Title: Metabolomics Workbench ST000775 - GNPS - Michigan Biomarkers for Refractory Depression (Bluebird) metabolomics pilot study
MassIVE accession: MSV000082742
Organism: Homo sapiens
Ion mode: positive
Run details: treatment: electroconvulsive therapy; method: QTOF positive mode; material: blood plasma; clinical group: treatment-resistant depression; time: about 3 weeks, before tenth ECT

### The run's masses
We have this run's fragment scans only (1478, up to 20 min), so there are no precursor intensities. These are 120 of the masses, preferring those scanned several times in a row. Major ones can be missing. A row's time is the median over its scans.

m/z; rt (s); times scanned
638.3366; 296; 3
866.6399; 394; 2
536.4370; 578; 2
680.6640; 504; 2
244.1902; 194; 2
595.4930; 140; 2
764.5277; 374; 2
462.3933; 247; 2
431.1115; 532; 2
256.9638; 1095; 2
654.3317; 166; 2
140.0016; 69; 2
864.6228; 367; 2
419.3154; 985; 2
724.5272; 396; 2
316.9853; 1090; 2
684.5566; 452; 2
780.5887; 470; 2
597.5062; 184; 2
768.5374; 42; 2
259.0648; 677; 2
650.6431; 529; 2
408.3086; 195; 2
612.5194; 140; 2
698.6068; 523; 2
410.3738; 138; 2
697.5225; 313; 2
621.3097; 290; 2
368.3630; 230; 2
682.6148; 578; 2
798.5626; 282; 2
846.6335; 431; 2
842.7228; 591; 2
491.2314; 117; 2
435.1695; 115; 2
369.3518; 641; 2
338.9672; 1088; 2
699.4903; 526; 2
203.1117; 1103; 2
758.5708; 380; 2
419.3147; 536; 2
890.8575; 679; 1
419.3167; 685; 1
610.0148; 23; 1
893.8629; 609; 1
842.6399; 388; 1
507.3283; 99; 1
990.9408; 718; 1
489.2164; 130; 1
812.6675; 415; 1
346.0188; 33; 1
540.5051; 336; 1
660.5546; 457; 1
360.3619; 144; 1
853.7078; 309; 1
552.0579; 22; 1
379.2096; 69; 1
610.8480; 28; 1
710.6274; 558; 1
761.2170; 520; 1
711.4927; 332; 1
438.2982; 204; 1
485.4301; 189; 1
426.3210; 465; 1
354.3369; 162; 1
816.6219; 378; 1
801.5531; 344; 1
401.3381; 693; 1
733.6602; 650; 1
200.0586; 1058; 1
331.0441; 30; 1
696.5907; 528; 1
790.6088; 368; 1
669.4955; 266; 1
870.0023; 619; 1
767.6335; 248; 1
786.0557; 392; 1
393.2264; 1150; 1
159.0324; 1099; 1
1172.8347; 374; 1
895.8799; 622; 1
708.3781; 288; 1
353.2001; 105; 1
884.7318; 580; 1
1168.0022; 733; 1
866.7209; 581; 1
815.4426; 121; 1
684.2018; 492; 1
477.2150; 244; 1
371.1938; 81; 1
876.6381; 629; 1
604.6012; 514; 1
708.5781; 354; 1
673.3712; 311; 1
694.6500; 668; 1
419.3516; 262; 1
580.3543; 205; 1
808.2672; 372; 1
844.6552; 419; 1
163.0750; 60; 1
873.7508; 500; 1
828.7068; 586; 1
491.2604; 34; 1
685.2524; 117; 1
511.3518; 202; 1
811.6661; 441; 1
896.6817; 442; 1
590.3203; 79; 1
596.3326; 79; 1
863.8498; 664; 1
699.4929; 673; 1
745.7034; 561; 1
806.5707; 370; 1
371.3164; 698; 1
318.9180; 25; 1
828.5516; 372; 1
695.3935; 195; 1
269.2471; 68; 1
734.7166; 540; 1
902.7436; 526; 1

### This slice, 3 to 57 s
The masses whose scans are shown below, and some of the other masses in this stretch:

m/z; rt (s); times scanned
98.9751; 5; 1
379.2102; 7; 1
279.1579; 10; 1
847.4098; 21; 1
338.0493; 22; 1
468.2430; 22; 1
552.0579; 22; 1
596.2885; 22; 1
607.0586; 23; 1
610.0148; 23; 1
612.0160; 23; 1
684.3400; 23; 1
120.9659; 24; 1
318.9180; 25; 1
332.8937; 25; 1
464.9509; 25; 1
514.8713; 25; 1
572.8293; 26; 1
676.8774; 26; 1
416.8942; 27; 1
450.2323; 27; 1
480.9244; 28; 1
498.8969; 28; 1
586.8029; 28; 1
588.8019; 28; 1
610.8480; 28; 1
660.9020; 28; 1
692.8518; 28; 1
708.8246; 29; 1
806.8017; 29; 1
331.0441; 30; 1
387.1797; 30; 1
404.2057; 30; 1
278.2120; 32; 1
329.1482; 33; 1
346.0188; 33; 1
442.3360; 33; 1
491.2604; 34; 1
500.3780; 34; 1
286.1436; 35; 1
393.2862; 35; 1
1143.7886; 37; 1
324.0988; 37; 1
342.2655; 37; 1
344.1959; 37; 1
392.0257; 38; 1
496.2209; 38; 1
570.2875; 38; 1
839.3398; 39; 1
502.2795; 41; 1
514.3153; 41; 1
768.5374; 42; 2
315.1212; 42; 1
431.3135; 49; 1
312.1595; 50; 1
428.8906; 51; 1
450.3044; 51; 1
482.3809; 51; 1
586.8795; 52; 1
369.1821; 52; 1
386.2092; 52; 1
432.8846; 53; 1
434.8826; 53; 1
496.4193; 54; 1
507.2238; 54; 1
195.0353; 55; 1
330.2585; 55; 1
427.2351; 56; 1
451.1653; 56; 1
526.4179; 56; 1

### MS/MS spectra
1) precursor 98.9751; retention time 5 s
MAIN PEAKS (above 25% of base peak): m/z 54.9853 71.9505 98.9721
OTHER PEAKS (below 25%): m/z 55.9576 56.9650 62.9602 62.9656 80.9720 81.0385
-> Likely inorganic or metal-containing ion.

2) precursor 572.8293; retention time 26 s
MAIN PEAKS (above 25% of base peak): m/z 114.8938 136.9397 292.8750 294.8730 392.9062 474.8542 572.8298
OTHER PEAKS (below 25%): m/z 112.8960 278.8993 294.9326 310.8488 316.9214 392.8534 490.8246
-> Likely inorganic or metal-containing ion.

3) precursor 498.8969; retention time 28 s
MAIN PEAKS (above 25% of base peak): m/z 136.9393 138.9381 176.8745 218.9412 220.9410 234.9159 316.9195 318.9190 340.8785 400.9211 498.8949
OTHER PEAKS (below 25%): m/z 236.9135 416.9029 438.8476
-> Likely salt cluster ion.

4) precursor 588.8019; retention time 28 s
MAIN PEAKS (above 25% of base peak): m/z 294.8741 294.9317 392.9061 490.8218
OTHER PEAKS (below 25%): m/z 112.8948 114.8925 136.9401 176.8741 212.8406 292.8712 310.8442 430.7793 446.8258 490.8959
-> Likely inorganic or metal-containing ion.

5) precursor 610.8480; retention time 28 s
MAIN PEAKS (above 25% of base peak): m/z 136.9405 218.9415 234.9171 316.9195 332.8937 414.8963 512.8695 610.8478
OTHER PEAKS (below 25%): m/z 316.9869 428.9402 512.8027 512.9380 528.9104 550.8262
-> Likely inorganic or metal-containing ion.

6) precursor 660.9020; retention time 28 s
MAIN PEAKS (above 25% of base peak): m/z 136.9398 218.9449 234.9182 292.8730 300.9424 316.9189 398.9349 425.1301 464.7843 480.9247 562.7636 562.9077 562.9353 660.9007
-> Likely inorganic or metal-containing ion.

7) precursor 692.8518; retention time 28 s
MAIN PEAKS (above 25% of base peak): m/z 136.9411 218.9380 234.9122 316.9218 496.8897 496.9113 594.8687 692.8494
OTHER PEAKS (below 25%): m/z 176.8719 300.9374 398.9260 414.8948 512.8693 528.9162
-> Likely inorganic or metal-containing ion. A better scan would help confirm this.

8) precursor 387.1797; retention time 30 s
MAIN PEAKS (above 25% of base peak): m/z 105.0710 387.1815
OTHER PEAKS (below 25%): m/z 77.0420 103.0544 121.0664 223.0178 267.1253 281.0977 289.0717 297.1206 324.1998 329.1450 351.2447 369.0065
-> [M+H]+ of C22H26O6; best candidate, uncertain: Cc1ccc(C2OC3COC(c4ccc(C)cc4)OC3C(C(O)CO)O2)cc1. A better scan would help confirm this.
Structure candidates for C22H26O6 [M+H]+, most likely first:
- Cc1ccc(C2OC3COC(c4ccc(C)cc4)OC3C(C(O)CO)O2)cc1 (0.56)
- Cc1ccc(COC2OC3COC(c4ccc(C)cc4)OC3C(O)C2O)cc1 (0.04)
- not listed (0.40)
Peaks:
- 387.1815 C22H27O6+ precursor
- 105.0710 C8H9+

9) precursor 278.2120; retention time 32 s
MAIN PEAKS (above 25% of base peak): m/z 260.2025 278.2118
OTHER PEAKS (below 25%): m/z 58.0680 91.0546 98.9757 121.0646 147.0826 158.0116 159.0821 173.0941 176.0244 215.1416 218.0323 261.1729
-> Precursor loses H2O to 260.2025. By mass alone: 91.0546 C7H7+.

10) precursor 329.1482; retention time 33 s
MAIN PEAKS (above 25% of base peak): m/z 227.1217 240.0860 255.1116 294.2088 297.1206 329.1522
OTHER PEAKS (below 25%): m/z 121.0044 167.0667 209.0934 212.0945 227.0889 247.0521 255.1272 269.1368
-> Likely formula C18H20N2O4 ([M+H]+, ion C18H21N2O4+).

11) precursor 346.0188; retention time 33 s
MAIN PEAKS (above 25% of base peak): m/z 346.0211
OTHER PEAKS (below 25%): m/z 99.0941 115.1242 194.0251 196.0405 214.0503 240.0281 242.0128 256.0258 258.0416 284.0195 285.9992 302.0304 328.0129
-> Likely metal adduct ion.

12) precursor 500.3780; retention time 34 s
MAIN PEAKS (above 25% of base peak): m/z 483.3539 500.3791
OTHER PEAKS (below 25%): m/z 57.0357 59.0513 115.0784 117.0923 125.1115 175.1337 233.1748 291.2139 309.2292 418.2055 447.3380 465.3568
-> [M+NH4]+ of C24H50O9; a weak lead is PPG (8), CC(O)COC(C)COC(C)COC(C)COC(C)COC(C)COC(C)COC(C)CO or something close to it. Class: Organooxygen compounds.
Structure candidates for C24H50O9 [M+NH4]+, most likely first:
- PPG (8), CC(O)COC(C)COC(C)COC(C)COC(C)COC(C)COC(C)COC(C)CO (0.19)
- CC(O)COC(C)COC(C)COC(C)COCC(C)OCC(C)OCC(C)OCC(C)O (0.07)
- OCCCOCCCOCCCOCCCOCCCOCCCOCCCOCCCO (0.06)
- not listed (0.68)
Peaks:
- 500.3791 C24H54NO9+ precursor
- 483.3539 C24H51O9+
- 233.1748 C12H25O4+
- 175.1337 C9H19O3+
- 117.0923 C6H13O2+

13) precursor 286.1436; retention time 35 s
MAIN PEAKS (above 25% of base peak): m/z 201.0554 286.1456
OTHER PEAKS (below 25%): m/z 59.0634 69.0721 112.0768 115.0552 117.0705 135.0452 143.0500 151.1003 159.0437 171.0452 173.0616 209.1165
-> Piperine, C17H19NO3, [M+H]+, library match (level 2). SMILES O=C(C=CC=Cc1ccc2c(c1)OCO2)N1CCCCC1.
Peaks:
- 286.1456 C17H20NO3+ precursor
- 201.0554 C12H9O3+
- 171.0452 C11H7O2+
- 159.0437 C10H7O2+
- 143.0500 C10H7O+
- 135.0452 C8H7O2+
- 115.0552 C9H7+

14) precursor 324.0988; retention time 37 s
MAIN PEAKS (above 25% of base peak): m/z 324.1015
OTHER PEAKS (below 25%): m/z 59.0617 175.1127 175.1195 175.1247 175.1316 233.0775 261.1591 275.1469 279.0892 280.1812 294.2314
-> Elutes with scan 13, and the two masses fit one molecule, C17H19NO3, as [M+H]+ there and [M+K]+ here. So this ion is probably C17H19KNO3+.

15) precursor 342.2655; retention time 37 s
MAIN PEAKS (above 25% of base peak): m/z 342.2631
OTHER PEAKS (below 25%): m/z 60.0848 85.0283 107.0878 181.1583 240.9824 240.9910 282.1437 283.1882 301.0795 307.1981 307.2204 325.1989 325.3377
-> Tentative composition C19H36NO4+. A better scan would help confirm this.

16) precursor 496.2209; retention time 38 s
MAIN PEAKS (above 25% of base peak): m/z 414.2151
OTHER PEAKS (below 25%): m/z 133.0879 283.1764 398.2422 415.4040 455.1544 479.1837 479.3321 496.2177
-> Candidate ion formulas, none certain: C21H38NO10S+ 0.25.

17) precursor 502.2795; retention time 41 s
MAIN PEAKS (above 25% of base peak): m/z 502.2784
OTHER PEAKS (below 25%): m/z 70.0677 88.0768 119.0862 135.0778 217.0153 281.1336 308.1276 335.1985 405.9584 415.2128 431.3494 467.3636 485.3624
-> By mass alone: 119.0862 C9H11+, 88.0768 C4H10NO+.

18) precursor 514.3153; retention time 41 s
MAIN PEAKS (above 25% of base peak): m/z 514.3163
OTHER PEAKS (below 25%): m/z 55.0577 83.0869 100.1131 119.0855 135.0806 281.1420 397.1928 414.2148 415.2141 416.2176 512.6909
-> By mass alone: 119.0855 C9H11+, 100.1131 C6H14N+.

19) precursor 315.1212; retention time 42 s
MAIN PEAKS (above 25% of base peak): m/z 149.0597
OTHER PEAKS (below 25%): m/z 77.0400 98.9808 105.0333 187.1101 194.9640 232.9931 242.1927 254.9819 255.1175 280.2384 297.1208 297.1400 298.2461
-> Candidate ion formulas, none certain: C18H19O5+ 0.57. The first would be C18H18O5 as [M+H]+. If C18H19O5+: assigned product ions: 149.0597 C9H9O2+, 105.0333 C7H5O+.

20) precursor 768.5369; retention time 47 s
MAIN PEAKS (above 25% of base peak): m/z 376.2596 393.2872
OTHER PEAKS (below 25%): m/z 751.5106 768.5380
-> Tentative composition C42H70N7O6+. This ion alone may not settle the call.
Peaks:
- 768.5380 C42H70N7O6+ precursor
- 751.5106 C42H67N6O6+
- 393.2872 C21H37N4O3+
- 376.2596 C21H34N3O3+

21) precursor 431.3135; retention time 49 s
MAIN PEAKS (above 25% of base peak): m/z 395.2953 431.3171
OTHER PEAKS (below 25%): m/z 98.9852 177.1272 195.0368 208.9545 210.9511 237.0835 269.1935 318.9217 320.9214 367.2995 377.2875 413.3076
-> Tentative composition C27H43O4+. A better scan would help confirm this.

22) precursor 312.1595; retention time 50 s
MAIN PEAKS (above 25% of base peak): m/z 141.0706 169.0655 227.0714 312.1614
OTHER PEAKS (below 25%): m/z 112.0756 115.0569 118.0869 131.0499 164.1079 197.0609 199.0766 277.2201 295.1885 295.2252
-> Likely Piperettine, O=C(C=CC=CC=Cc1ccc2c(c1)OCO2)N1CCCCC1 (C19H21NO3, [M+H]+).
Structure candidates for C19H21NO3 [M+H]+, most likely first:
- Piperettine, O=C(C=CC=CC=Cc1ccc2c(c1)OCO2)N1CCCCC1 (0.70)
- not listed (0.30)
Peaks:
- 312.1614 C19H22NO3+ precursor
- 227.0714 C14H11O3+
- 199.0766 C13H11O2+
- 197.0609 C13H9O2+
- 169.0655 C12H9O+
- 164.1079 C10H14NO+
- 141.0706 C11H9+
- 131.0499 C9H7O+
- 118.0869 C5H12NO2+
- 112.0756 C6H10NO+

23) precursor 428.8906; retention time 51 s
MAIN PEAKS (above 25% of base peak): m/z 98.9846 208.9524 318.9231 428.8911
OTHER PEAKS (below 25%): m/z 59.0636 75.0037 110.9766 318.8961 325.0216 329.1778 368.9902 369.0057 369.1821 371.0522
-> Likely formula C9H15Cl6O4P ([M+H]+, ion C9H16Cl6O4P+).

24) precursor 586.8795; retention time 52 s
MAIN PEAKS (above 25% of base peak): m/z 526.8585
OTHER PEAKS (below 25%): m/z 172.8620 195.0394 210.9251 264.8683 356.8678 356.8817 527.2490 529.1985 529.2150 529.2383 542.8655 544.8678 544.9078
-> Likely inorganic or metal-containing ion.

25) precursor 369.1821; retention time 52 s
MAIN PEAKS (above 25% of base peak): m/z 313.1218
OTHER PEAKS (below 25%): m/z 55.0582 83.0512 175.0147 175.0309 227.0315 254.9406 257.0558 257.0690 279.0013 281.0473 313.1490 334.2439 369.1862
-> Tentative composition C21H25N2O4+. A better scan would help confirm this. Some main peaks are unassigned, so the spectrum may be mixed.

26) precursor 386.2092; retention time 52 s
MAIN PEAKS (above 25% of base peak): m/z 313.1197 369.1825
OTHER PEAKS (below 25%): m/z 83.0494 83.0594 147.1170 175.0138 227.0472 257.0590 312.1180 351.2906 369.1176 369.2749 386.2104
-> Tentative composition C19H33NO5P+.
Peaks:
- 386.2104 C19H33NO5P+ precursor
- 369.1825 C19H30O5P+
- 313.1197 C15H22O5P+
- 257.0590 C11H14O5P+
- 83.0494 C5H7O+

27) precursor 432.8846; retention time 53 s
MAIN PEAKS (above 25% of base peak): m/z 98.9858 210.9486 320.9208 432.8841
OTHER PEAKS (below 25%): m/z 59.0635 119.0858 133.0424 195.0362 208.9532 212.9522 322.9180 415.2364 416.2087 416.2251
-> Likely inorganic or metal-containing ion.

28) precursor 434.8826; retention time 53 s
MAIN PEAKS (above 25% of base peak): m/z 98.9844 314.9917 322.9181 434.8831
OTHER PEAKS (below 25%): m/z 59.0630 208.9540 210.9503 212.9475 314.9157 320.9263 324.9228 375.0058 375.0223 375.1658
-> Likely inorganic or metal-containing ion. A better scan would help confirm this.

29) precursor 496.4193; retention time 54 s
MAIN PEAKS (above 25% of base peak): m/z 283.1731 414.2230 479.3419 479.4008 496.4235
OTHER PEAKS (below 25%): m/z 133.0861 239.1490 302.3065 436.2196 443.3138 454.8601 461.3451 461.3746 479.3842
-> Likely formula C26H54O7 ([M+NH4]+, ion C26H58NO7+).

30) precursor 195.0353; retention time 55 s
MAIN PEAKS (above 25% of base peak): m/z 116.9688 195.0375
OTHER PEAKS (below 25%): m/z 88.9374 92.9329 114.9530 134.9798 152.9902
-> Likely inorganic or metal-containing ion.

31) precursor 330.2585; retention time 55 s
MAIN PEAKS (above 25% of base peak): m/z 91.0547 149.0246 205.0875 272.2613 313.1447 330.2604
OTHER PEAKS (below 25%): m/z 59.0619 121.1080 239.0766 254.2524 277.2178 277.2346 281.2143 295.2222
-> Precursor loses H2O + NH3 to 295.2222. By mass alone: 91.0547 C7H7+.

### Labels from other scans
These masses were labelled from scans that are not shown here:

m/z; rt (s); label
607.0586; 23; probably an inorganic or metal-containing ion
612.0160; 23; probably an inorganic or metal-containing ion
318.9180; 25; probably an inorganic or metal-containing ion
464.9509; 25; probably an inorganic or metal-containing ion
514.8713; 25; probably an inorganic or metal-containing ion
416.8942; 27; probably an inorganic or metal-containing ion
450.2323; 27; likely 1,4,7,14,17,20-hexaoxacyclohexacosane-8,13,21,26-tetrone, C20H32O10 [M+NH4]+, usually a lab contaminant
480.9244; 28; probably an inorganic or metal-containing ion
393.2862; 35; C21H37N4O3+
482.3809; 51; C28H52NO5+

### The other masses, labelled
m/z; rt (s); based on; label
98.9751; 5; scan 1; probably an inorganic or metal-containing ion
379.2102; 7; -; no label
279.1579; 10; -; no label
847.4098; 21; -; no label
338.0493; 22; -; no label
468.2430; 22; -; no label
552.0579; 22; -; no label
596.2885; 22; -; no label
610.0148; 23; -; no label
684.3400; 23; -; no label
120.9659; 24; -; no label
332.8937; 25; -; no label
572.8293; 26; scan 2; probably an inorganic or metal-containing ion
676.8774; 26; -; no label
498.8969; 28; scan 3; probably a salt cluster ion
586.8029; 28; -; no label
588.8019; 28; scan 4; probably an inorganic or metal-containing ion
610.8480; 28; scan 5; probably an inorganic or metal-containing ion
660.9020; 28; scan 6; probably an inorganic or metal-containing ion
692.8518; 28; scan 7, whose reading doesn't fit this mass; no label
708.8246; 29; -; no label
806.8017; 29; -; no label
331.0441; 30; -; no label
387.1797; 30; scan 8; tentatively Cc1ccc(C2OC3COC(c4ccc(C)cc4)OC3C(C(O)CO)O2)cc1, C22H26O6 [M+H]+
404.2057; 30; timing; probably [M+NH4]+ of the molecule that gives 387.1797 (C22H26O6)
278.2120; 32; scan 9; no label
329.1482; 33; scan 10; probably C18H20N2O4 [M+H]+
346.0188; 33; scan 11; probably a metal adduct ion
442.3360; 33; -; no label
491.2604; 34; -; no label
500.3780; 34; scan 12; tentatively PPG (8) or an isomer, C24H50O9 [M+NH4]+, usually a lab contaminant
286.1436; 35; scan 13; putatively Piperine, C17H19NO3 [M+H]+
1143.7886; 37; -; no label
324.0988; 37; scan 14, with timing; probably [M+K]+ of the molecule that gives 286.1436 (putatively Piperine)
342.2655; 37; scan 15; tentatively C19H36NO4+
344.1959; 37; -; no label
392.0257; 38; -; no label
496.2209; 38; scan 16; no label
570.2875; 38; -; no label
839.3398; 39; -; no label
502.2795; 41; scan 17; no label
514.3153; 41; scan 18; no label
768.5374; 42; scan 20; tentatively C42H70N7O6+
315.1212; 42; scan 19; no label
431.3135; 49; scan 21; tentatively C27H43O4+
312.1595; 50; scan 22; likely Piperettine, C19H21NO3 [M+H]+
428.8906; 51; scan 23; probably C9H15Cl6O4P [M+H]+
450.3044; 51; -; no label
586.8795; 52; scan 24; probably an inorganic or metal-containing ion
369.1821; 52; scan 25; tentatively C21H25N2O4+ (the spectrum may be mixed)
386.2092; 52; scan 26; tentatively C19H33NO5P+
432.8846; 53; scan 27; probably an inorganic or metal-containing ion
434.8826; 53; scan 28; probably an inorganic or metal-containing ion
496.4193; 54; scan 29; probably C26H54O7 [M+NH4]+
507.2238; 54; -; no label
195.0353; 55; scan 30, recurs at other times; probably an inorganic or metal-containing ion (perhaps background, or a peak's tail)
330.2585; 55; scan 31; no label
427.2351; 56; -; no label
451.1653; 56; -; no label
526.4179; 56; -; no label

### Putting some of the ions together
- At 30 s, 2 masses probably come from one molecule, tentatively Cc1ccc(C2OC3COC(c4ccc(C)cc4)OC3C(C(O)CO)O2)cc1 (C22H26O6): 387.1797 [M+H]+ and 404.2057 [M+NH4]+.
- At 35 s, 2 masses probably come from one molecule, putatively Piperine (C17H19NO3): 286.1436 [M+H]+ and 324.0988 [M+K]+.